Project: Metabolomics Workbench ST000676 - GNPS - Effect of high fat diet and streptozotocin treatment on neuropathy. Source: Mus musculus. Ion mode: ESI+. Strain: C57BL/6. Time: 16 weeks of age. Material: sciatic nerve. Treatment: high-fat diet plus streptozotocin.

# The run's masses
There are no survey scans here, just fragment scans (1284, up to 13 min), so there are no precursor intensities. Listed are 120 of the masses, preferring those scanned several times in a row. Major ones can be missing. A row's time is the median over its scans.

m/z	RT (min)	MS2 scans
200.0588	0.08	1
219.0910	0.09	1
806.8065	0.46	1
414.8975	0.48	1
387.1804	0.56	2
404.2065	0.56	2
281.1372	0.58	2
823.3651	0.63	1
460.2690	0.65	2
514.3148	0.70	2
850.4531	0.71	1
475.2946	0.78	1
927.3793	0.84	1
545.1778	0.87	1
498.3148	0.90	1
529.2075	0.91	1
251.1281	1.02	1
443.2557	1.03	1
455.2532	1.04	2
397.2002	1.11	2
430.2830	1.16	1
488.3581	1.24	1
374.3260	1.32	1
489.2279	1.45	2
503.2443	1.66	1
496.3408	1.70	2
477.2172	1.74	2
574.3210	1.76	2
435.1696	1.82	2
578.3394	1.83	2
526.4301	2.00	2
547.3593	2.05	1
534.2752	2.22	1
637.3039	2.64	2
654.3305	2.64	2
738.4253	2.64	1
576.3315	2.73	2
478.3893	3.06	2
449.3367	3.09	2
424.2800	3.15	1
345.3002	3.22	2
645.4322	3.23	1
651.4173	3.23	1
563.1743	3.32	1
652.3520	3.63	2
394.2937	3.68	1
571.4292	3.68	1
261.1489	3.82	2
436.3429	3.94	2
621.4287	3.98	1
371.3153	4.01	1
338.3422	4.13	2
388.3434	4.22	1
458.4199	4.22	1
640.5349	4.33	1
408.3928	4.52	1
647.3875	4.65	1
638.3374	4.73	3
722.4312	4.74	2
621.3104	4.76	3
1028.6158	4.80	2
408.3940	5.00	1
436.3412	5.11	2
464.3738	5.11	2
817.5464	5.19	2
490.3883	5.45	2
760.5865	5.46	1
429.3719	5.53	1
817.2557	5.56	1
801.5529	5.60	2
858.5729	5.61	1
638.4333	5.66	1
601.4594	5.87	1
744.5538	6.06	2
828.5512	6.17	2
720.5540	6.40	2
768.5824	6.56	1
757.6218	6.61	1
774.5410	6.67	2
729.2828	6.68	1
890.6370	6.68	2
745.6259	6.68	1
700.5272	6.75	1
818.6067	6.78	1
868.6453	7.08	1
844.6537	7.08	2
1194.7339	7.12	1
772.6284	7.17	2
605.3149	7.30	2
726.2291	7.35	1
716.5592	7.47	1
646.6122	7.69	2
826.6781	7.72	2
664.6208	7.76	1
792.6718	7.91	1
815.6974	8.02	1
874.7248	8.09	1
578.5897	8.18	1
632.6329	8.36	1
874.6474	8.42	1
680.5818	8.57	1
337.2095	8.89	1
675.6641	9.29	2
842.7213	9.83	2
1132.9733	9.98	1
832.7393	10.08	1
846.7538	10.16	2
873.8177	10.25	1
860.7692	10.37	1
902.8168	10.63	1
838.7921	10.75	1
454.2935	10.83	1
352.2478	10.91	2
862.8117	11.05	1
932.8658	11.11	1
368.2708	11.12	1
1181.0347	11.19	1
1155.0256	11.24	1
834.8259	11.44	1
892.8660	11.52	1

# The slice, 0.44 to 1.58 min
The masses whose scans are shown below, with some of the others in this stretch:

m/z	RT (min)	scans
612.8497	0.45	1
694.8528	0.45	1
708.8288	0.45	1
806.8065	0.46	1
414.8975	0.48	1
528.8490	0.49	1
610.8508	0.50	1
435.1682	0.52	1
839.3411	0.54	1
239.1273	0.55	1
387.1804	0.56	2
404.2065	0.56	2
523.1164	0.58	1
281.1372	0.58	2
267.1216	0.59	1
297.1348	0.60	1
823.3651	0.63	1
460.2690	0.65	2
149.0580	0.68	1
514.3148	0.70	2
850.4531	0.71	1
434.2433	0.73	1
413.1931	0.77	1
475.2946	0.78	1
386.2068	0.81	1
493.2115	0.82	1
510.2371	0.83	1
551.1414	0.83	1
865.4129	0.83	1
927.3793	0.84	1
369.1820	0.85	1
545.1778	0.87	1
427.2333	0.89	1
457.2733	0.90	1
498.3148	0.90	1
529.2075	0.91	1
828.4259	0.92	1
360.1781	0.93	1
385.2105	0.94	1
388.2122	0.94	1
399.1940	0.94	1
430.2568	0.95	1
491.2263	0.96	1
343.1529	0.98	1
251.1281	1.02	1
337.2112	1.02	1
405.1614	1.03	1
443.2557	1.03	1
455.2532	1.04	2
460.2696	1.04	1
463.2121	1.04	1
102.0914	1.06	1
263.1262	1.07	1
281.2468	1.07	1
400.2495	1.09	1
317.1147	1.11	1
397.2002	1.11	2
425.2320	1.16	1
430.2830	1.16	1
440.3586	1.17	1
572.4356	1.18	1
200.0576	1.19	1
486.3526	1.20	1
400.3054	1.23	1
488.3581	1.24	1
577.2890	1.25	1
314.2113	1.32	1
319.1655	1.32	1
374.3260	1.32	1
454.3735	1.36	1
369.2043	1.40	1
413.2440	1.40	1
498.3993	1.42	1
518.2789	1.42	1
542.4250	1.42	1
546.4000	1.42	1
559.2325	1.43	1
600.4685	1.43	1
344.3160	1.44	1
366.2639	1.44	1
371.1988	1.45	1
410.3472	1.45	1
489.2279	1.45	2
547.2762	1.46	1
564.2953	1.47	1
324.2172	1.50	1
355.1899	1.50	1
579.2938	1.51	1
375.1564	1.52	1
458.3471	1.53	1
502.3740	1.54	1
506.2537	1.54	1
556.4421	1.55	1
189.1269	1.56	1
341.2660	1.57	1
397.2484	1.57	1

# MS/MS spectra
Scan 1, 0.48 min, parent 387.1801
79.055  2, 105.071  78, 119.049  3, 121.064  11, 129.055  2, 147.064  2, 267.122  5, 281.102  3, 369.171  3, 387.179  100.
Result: Tentatively Cc1ccc(C2OC3COC(c4ccc(C)cc4)OC3C(C(O)CO)O2)cc1 (C22H26O6, [M+H]+). (p = 0.56).
Structure candidates for C22H26O6 [M+H]+, most likely first:
  0.56 Cc1ccc(C2OC3COC(c4ccc(C)cc4)OC3C(C(O)CO)O2)cc1
  0.04 Cc1ccccc1C1(C)OC2COC(c3ccccc3)OC2C(C(O)CO)O1
  0.04 Cc1ccc(C2OCC(C3OC(c4ccc(C)cc4)OC3C(O)CO)O2)cc1
  0.03 Cc1cccc(C2OC3COC(c4cccc(C)c4)OC3C(C(O)CO)O2)c1
  0.33 not listed
Fragment ions:
  105.071 C8H9+
  121.064 C8H9O+
  267.122 C14H19O5+
  369.171 C22H25O5+ (H2O lost)
  387.179 C22H27O6+ (precursor)

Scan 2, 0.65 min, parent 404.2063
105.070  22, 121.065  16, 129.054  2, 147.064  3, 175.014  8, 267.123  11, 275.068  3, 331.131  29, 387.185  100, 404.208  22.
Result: Appears at about the same time as scan 1, and the two masses fit one molecule, C22H26O6, as [M+H]+ there and [M+NH4]+ here. The ion is then C22H30NO6+.

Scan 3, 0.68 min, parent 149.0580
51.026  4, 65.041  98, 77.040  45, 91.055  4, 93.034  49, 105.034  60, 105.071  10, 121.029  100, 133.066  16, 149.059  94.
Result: Small ions: 93.034 C6H5O+.

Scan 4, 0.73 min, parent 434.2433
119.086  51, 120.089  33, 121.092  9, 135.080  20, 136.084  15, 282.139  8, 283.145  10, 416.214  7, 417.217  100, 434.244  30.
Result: Ion formula probably C26H32N3O3+. This scan alone may not settle the call. (p = 0.71).
Fragment ions:
  119.086 C9H11+
  135.080 C9H11O+
  283.145 C17H19N2O2+
  417.217 C26H29N2O3+ (NH3 lost)
  434.244 C26H32N3O3+ (precursor)

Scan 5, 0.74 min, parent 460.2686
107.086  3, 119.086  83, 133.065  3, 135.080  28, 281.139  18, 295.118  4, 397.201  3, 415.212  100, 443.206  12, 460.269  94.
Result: Ion formula probably C26H38NO6+. (p = 0.59).
Fragment ions:
  119.086 C9H11+
  135.080 C9H11O+
  281.139 C15H21O5+
  415.212 C24H31O6+ (C2H7N lost)
  460.269 C26H38NO6+ (precursor)

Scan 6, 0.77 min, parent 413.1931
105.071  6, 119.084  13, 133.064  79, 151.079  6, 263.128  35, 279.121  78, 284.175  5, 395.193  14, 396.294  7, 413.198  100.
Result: Ion C24H29O6+, likely [M+H]+ of C24H28O6; structure open. (p = 0.88).
Fragment ions:
  133.064 C9H9O+
  263.128 C15H19O4+
  279.121 C15H19O5+
  413.198 C24H29O6+ (precursor)

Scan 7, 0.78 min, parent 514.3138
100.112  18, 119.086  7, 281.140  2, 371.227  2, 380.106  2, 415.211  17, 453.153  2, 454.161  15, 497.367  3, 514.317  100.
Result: Small ions: 119.086 C9H11+, 100.112 C6H14N+.

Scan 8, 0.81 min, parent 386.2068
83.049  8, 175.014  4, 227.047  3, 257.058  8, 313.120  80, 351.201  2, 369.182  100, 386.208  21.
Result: Ion formula probably C19H33NO5P+. (p = 0.57).
Fragment ions:
  83.049 C5H7O+
  257.058 C11H14O5P+
  313.120 C15H22O5P+ (C4H11N lost)
  369.182 C19H30O5P+ (NH3 lost)
  386.208 C19H33NO5P+ (precursor)

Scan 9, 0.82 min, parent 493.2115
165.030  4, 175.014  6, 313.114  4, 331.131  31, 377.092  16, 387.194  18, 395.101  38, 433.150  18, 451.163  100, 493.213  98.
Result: Ion formula probably C22H39O8P2+. This ion alone may not settle the call. (p = 0.59).
Fragment ions:
  377.092 C15H23O7P2+
  395.101 C15H25O8P2+ (C7H14 lost)
  451.163 C19H33O8P2+ (C3H6 lost)
  493.213 C22H39O8P2+ (precursor)

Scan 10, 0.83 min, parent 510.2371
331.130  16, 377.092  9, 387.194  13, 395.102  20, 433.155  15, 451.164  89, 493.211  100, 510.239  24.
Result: Ion C22H42NO8P2+, likely [M+NH4]+ of C22H38O8P2; structure open. This scan alone may not settle the call. (p = 0.78).
Fragment ions:
  395.102 C15H25O8P2+
  433.155 C19H31O7P2+
  451.164 C19H33O8P2+ (C3H9N lost)
  493.211 C22H39O8P2+ (NH3 lost)
  510.239 C22H42NO8P2+ (precursor)

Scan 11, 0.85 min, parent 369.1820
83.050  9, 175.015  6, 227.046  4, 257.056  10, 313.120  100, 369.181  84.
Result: Ion formula probably C21H25N2O4+.

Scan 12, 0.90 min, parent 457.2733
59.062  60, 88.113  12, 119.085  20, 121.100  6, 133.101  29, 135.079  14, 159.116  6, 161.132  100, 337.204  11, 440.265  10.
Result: Small ions: 161.132 C12H17+, 159.116 C12H15+, 133.101 C10H13+, 119.085 C9H11+, 88.113 C5H14N+.

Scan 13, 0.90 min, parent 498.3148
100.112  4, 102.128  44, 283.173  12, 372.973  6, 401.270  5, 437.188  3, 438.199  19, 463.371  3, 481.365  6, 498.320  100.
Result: Small ions: 102.128 C6H16N+, 100.112 C6H14N+.

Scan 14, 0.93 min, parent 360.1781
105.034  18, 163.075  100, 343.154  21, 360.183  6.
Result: [M+NH4]+ of C20H22O5; a weak lead is Di(propylene glycol) dibenzoate, CC(COCC(C)OC(=O)c1ccccc1)OC(=O)c1ccccc1 or something close to it. (p = 0.58).
Structure candidates for C20H22O5 [M+NH4]+, most likely first:
  0.40 Di(propylene glycol) dibenzoate, CC(COCC(C)OC(=O)c1ccccc1)OC(=O)c1ccccc1
  0.08 3-(3-benzoyloxypropoxy)propyl benzoate, O=C(OCCCOCCCOC(=O)c1ccccc1)c1ccccc1
  0.04 2-(2-benzoyloxypropoxy)propyl benzoate, CC(COC(=O)c1ccccc1)OCC(C)OC(=O)c1ccccc1
  0.03 2-(1-benzoyloxypropan-2-yloxy)propyl benzoate, CC(COC(=O)c1ccccc1)OC(C)COC(=O)c1ccccc1
  0.45 not listed
Fragment ions:
  105.034 C7H5O+
  163.075 C10H11O2+
  343.154 C20H23O5+ (NH3 lost)
  360.183 C20H26NO5+ (precursor)

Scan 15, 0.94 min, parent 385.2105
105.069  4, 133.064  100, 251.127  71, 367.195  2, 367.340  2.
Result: The ion is C22H29N2O4+. (p = 0.94).
Fragment ions:
  133.064 C9H9O+
  251.127 C14H19O4+

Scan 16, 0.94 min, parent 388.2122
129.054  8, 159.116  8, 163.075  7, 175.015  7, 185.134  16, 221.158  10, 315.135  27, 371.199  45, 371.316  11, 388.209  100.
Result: Ion formula probably C22H30NO5+. The call may need more than this one scan.

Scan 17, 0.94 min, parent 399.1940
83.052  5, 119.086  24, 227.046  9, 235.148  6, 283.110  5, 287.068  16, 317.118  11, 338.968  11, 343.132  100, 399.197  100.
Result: Precursor loses C4H8 to 343.132. Small ions: 119.086 C9H11+.

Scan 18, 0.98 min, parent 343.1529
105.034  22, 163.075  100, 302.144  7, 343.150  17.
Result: Elutes with scan 14, and the two masses fit one molecule, C20H22O5, as [M+NH4]+ there and [M+H]+ here. Tentatively Di(propylene glycol) dibenzoate, CC(COCC(C)OC(=O)c1ccccc1)OC(=O)c1ccccc1 (C20H22O5, [M+H]+). (p = 0.69). Likely class: Benzene and substituted derivatives.
Structure candidates for C20H22O5 [M+H]+, most likely first:
  0.69 Di(propylene glycol) dibenzoate, CC(COCC(C)OC(=O)c1ccccc1)OC(=O)c1ccccc1
  0.09 2-(2-benzoyloxypropoxy)propyl benzoate, CC(COC(=O)c1ccccc1)OCC(C)OC(=O)c1ccccc1
  0.08 3-(3-benzoyloxypropoxy)propyl benzoate, O=C(OCCCOCCCOC(=O)c1ccccc1)c1ccccc1
  0.08 2-(1-benzoyloxypropan-2-yloxy)propyl benzoate, CC(COC(=O)c1ccccc1)OC(C)COC(=O)c1ccccc1
  0.06 not listed
Fragment ions:
  105.034 C7H5O+
  163.075 C10H11O2+
  343.150 C20H23O5+ (precursor)

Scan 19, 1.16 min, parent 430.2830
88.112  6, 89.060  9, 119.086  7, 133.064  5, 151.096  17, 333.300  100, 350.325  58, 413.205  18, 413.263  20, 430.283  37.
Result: Precursor loses SO3 to 350.325. Small ions: 119.086 C9H11+, 89.060 C4H9O2+, 88.112 C5H14N+.

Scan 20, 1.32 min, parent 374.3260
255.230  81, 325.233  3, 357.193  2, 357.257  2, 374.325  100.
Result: Ion formula probably C21H44NO4+. The call may need more than this one scan.

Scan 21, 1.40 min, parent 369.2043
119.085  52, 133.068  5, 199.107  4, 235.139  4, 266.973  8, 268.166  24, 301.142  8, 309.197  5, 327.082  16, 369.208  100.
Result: Ion formula probably C23H29O4+. This scan alone may not settle the call. (p = 0.74).
Fragment ions:
  119.085 C9H11+
  268.166 C15H24O4+•
  301.142 C18H21O4+ (C5H8 lost)
  369.208 C23H29O4+ (precursor)

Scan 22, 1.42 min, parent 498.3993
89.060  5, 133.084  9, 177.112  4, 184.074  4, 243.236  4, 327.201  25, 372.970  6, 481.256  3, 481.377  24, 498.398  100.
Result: The ion is C25H56NO8+. This scan alone may not settle the call.

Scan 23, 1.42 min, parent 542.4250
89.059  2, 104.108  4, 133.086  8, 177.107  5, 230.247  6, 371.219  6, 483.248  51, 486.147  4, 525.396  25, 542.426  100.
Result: Ion formula probably C27H60NO9+. This scan alone may not settle the call.

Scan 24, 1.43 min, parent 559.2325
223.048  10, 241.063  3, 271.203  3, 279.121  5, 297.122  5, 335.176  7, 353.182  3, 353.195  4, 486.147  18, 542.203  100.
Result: Precursor loses NH3 to 542.203. Candidate ion formulas, none certain: C25H39N2O10S+ 0.39.

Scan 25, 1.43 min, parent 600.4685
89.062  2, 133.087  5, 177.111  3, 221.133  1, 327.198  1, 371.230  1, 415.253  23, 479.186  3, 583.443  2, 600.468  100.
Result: [M+NH4]+ of C30H62O10; a weak lead is Polidocanol, CCCCCCCCCCCCOCCOCCOCCOCCOCCOCCOCCOCCOCCO or something close to it. (p = 0.58).
Fragment ions:
  177.111 C8H17O4+
  415.253 C18H39O10+
  583.443 C30H63O10+ (NH3 lost)
  600.468 C30H66NO10+ (precursor)

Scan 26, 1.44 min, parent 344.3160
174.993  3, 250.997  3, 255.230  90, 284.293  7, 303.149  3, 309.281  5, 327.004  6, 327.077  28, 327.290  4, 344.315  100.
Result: The ion is C20H42NO3+. (p = 0.92).
Structure candidates for C20H38O3 [M+NH4]+, most likely first:
  0.13 15-oxoicosanoic acid, CCCCCC(=O)CCCCCCCCCCCCCC(=O)O
  0.09 10-oxoicosanoic acid, CCCCCCCCCCC(=O)CCCCCCCCC(=O)O
  0.08 14-oxoicosanoic acid, CCCCCCC(=O)CCCCCCCCCCCCC(=O)O
  0.07 3-oxoicosanoic acid, CCCCCCCCCCCCCCCCCC(=O)CC(=O)O
  0.05 16-oxoicosanoic acid, CCCCC(=O)CCCCCCCCCCCCCCC(=O)O
  0.58 not listed
Fragment ions:
  255.230 C16H31O2+ (C4H11NO lost)
  284.293 C18H38NO+ (C2H4O2 lost)
  327.290 C20H39O3+ (NH3 lost)
  344.315 C20H42NO3+ (precursor)

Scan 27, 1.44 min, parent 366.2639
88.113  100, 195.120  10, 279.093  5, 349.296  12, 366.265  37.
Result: Small ions: 88.113 C5H14N+. Candidate ion formulas, none certain: C21H36NO4+ 0.55.

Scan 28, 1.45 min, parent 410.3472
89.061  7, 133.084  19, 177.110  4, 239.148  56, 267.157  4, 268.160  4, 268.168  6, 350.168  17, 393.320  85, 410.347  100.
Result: Ion C21H48NO6+, likely [M+NH4]+ of C21H44O6; structure open. (p = 0.92). Likely class: Organooxygen compounds. This scan alone may not settle the call.
Structure candidates for C21H44O6 [M+NH4]+, most likely first:
  0.42 2-[2-[2-[2-(2-undecoxyethoxy)ethoxy]ethoxy]ethoxy]ethanol, CCCCCCCCCCCOCCOCCOCCOCCOCCO
  0.03 CCCCCCCC(C)CCOCCOCCOCCOCCOCCO
  0.03 CC(C)CCCCCCCCOCCOCCOCCOCCOCCO
  0.52 not listed
Fragment ions:
  239.148 C10H23O6+
  393.320 C21H45O6+ (NH3 lost)
  410.347 C21H48NO6+ (precursor)

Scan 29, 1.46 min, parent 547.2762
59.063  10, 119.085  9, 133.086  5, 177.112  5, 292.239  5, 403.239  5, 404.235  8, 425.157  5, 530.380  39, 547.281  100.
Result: Small ions: 133.086 C6H13O3+, 119.085 C9H11+.

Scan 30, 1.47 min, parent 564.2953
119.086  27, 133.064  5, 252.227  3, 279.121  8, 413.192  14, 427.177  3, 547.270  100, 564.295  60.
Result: Ion formula probably C33H42NO7+. (p = 0.57).
Fragment ions:
  119.086 C9H11+
  133.064 C9H9O+
  279.121 C15H19O5+
  547.270 C33H39O7+ (NH3 lost)
  564.295 C33H42NO7+ (precursor)

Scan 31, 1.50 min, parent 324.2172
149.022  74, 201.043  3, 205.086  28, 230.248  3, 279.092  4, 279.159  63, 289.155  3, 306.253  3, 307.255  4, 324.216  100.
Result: The ion is C18H30NO4+. This scan alone may not settle the call. (p = 0.95).
Fragment ions:
  149.022 C8H5O3+
  279.159 C16H23O4+ (C2H7N lost)
  324.216 C18H30NO4+ (precursor)

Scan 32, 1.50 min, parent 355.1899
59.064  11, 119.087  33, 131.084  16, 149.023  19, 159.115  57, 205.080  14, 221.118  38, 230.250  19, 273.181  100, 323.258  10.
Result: Ion formula probably C22H27O4+. This ion alone may not settle the call.

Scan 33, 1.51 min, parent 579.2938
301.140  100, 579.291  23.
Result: The ion is C32H44NaO8+. This scan alone may not settle the call. (p = 0.92).
Fragment ions:
  301.140 C16H22NaO4+
  579.291 C32H44NaO8+ (precursor)

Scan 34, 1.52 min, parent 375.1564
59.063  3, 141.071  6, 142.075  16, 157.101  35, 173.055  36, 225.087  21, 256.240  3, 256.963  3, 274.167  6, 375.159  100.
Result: Small ions: 173.055 C6H9N2O4+, 157.101 C12H13+, 141.071 C11H9+.

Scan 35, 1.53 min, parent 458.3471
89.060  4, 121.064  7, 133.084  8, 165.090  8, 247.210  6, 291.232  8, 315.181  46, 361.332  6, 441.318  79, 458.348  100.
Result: Ion C25H48NO6+, likely [M+NH4]+ of C25H44O6; structure open. (p = 0.98).
Structure candidates for C25H44O6 [M+NH4]+, most likely first:
  0.50 CCCCCCC(C)(C)c1ccc(OCCOCCOCCOCCOCCO)cc1
  0.06 CCCCCCCCCc1ccc(OCCOCCOCCOCCOCCO)cc1
  0.04 CCC(C)CCC(CC)c1ccc(OCCOCCOCCOCCOCCO)cc1
  0.04 CCCCCC(C)(CC)c1ccc(OCCOCCOCCOCCOCCO)cc1
  0.36 not listed
Fragment ions:
  121.064 C8H9O+
  165.090 C10H13O2+
  315.181 C16H27O6+
  361.332 C21H45O4+ (C4H3NO2 lost)
  441.318 C25H45O6+ (NH3 lost)
  458.348 C25H48NO6+ (precursor)

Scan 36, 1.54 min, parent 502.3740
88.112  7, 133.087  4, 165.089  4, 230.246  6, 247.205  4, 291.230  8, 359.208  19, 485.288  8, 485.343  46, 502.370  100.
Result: Ion C27H52NO7+, likely [M+NH4]+ of C27H48O7; structure open.

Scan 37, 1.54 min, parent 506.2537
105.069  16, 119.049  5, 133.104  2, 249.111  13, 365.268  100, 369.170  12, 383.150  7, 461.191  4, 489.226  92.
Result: Ion formula probably C30H36NO6+. (p = 0.57).
Fragment ions:
  105.069 C8H9+
  119.049 C8H7O+
  249.111 C14H17O4+
  369.170 C22H25O5+
  383.150 C22H23O6+
  489.226 C30H33O6+ (NH3 lost)

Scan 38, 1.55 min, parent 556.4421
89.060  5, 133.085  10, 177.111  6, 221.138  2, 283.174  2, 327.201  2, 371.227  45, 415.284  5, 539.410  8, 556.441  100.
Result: [M+NH4]+ of C28H58O9; probably Octaethylene glycol monododecyl ether, CCCCCCCCCCCCOCCOCCOCCOCCOCCOCCOCCOCCO or a near isomer. (p = 0.71).
Fragment ions:
  89.060 C4H9O2+
  133.085 C6H13O3+
  177.111 C8H17O4+
  221.138 C10H21O5+
  327.201 C14H31O8+
  371.227 C16H35O9+
  556.441 C28H62NO9+ (precursor)

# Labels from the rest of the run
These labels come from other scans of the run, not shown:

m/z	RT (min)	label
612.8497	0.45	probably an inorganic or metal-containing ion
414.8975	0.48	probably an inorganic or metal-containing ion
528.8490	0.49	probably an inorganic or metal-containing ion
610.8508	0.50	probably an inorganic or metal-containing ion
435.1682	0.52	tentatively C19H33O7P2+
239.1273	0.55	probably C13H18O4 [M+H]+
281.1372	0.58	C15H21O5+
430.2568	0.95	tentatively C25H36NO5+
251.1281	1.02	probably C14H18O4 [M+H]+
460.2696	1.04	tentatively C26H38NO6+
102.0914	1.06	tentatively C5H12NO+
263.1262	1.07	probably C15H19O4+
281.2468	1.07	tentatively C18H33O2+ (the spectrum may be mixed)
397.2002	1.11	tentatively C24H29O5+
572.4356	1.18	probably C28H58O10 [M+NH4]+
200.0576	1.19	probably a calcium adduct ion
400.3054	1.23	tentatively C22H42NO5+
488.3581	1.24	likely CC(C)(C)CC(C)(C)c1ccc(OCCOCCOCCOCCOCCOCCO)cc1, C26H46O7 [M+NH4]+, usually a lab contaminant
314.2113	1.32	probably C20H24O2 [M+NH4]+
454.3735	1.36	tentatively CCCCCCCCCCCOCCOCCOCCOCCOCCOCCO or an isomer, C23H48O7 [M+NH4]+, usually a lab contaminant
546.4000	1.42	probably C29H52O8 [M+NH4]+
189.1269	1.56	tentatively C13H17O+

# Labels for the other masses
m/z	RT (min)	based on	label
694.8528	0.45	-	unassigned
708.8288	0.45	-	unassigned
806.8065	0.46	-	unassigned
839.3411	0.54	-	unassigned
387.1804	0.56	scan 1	tentatively Cc1ccc(C2OC3COC(c4ccc(C)cc4)OC3C(C(O)CO)O2)cc1, C22H26O6 [M+H]+
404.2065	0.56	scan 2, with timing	probably [M+NH4]+ of the molecule that gives 387.1804 (C22H26O6)
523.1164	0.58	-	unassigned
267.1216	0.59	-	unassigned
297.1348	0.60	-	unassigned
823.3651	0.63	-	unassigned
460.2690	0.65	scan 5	tentatively C26H38NO6+
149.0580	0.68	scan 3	unassigned
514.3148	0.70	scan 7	unassigned
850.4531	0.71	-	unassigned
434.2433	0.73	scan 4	tentatively C26H32N3O3+
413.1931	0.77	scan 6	probably C24H28O6 [M+H]+
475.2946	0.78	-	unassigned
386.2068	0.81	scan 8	tentatively C19H33NO5P+
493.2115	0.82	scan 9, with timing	probably [M+H]+ of the molecule that gives 510.2371 (C22H38O8P2)
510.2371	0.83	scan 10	probably C22H38O8P2 [M+NH4]+
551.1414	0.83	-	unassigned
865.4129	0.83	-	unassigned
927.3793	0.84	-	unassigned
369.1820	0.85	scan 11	tentatively C21H25N2O4+
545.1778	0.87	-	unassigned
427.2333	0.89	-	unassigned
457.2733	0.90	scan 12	unassigned
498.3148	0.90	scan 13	unassigned
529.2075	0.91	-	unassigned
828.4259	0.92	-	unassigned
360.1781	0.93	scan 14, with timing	probably [M+NH4]+ of the molecule that gives 343.1529 (tentatively Di(propylene glycol) dibenzoate), usually a lab contaminant
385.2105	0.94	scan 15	C22H29N2O4+
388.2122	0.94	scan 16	tentatively C22H30NO5+
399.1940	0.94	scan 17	unassigned
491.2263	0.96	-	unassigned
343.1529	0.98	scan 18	tentatively Di(propylene glycol) dibenzoate, C20H22O5 [M+H]+, usually a lab contaminant
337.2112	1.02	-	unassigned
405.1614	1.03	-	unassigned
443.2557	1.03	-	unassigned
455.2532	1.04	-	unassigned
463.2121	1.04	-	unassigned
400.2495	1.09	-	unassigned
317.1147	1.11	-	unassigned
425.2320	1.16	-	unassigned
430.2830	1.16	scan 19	unassigned
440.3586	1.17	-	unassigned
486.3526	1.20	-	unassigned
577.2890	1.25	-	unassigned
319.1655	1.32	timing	probably [M+Na]+ of the molecule that gives 314.2113 (C20H24O2)
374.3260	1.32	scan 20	tentatively C21H44NO4+
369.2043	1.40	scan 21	tentatively C23H29O4+
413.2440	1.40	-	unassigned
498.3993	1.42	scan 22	probably C25H56NO8+, in a PEG-type series, so probably a contaminant
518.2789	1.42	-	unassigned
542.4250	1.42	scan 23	tentatively C27H60NO9+, in a PEG-type series, so probably a contaminant
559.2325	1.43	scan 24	unassigned
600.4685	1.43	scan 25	tentatively Polidocanol or an isomer, C30H62O10 [M+NH4]+, usually a lab contaminant
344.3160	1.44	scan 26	C20H42NO3+
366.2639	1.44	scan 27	unassigned
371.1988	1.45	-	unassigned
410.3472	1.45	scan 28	probably C21H44O6 [M+NH4]+, in a PEG-type series, so probably a contaminant
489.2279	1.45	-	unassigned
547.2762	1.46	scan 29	unassigned
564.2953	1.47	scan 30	tentatively C33H42NO7+
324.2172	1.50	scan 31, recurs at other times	probably C18H30NO4+ (perhaps background, or a peak's tail)
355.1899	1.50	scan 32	tentatively C22H27O4+
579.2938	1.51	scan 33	probably C32H44NaO8+
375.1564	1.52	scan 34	unassigned
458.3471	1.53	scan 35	probably C25H44O6 [M+NH4]+
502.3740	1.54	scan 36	probably C27H48O7 [M+NH4]+
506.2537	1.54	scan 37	tentatively C30H36NO6+
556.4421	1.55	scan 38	likely Octaethylene glycol monododecyl ether or an isomer, C28H58O9 [M+NH4]+, usually a lab contaminant
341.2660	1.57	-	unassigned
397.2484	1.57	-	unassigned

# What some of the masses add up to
- At 0.56 min, 2 masses probably come from one molecule, tentatively Cc1ccc(C2OC3COC(c4ccc(C)cc4)OC3C(C(O)CO)O2)cc1 (C22H26O6): 387.1804 [M+H]+ and 404.2065 [M+NH4]+.
- At 0.83 min, 2 masses probably come from one molecule, C22H38O8P2: 510.2371 [M+NH4]+ and 493.2115 [M+H]+.
- At 0.98 min, 2 masses probably come from one molecule, tentatively Di(propylene glycol) dibenzoate (C20H22O5), usually a lab contaminant: 343.1529 [M+H]+ and 360.1781 [M+NH4]+.
- At 1.32 min, 2 masses probably come from one molecule, C20H24O2: 314.2113 [M+NH4]+ and 319.1655 [M+Na]+.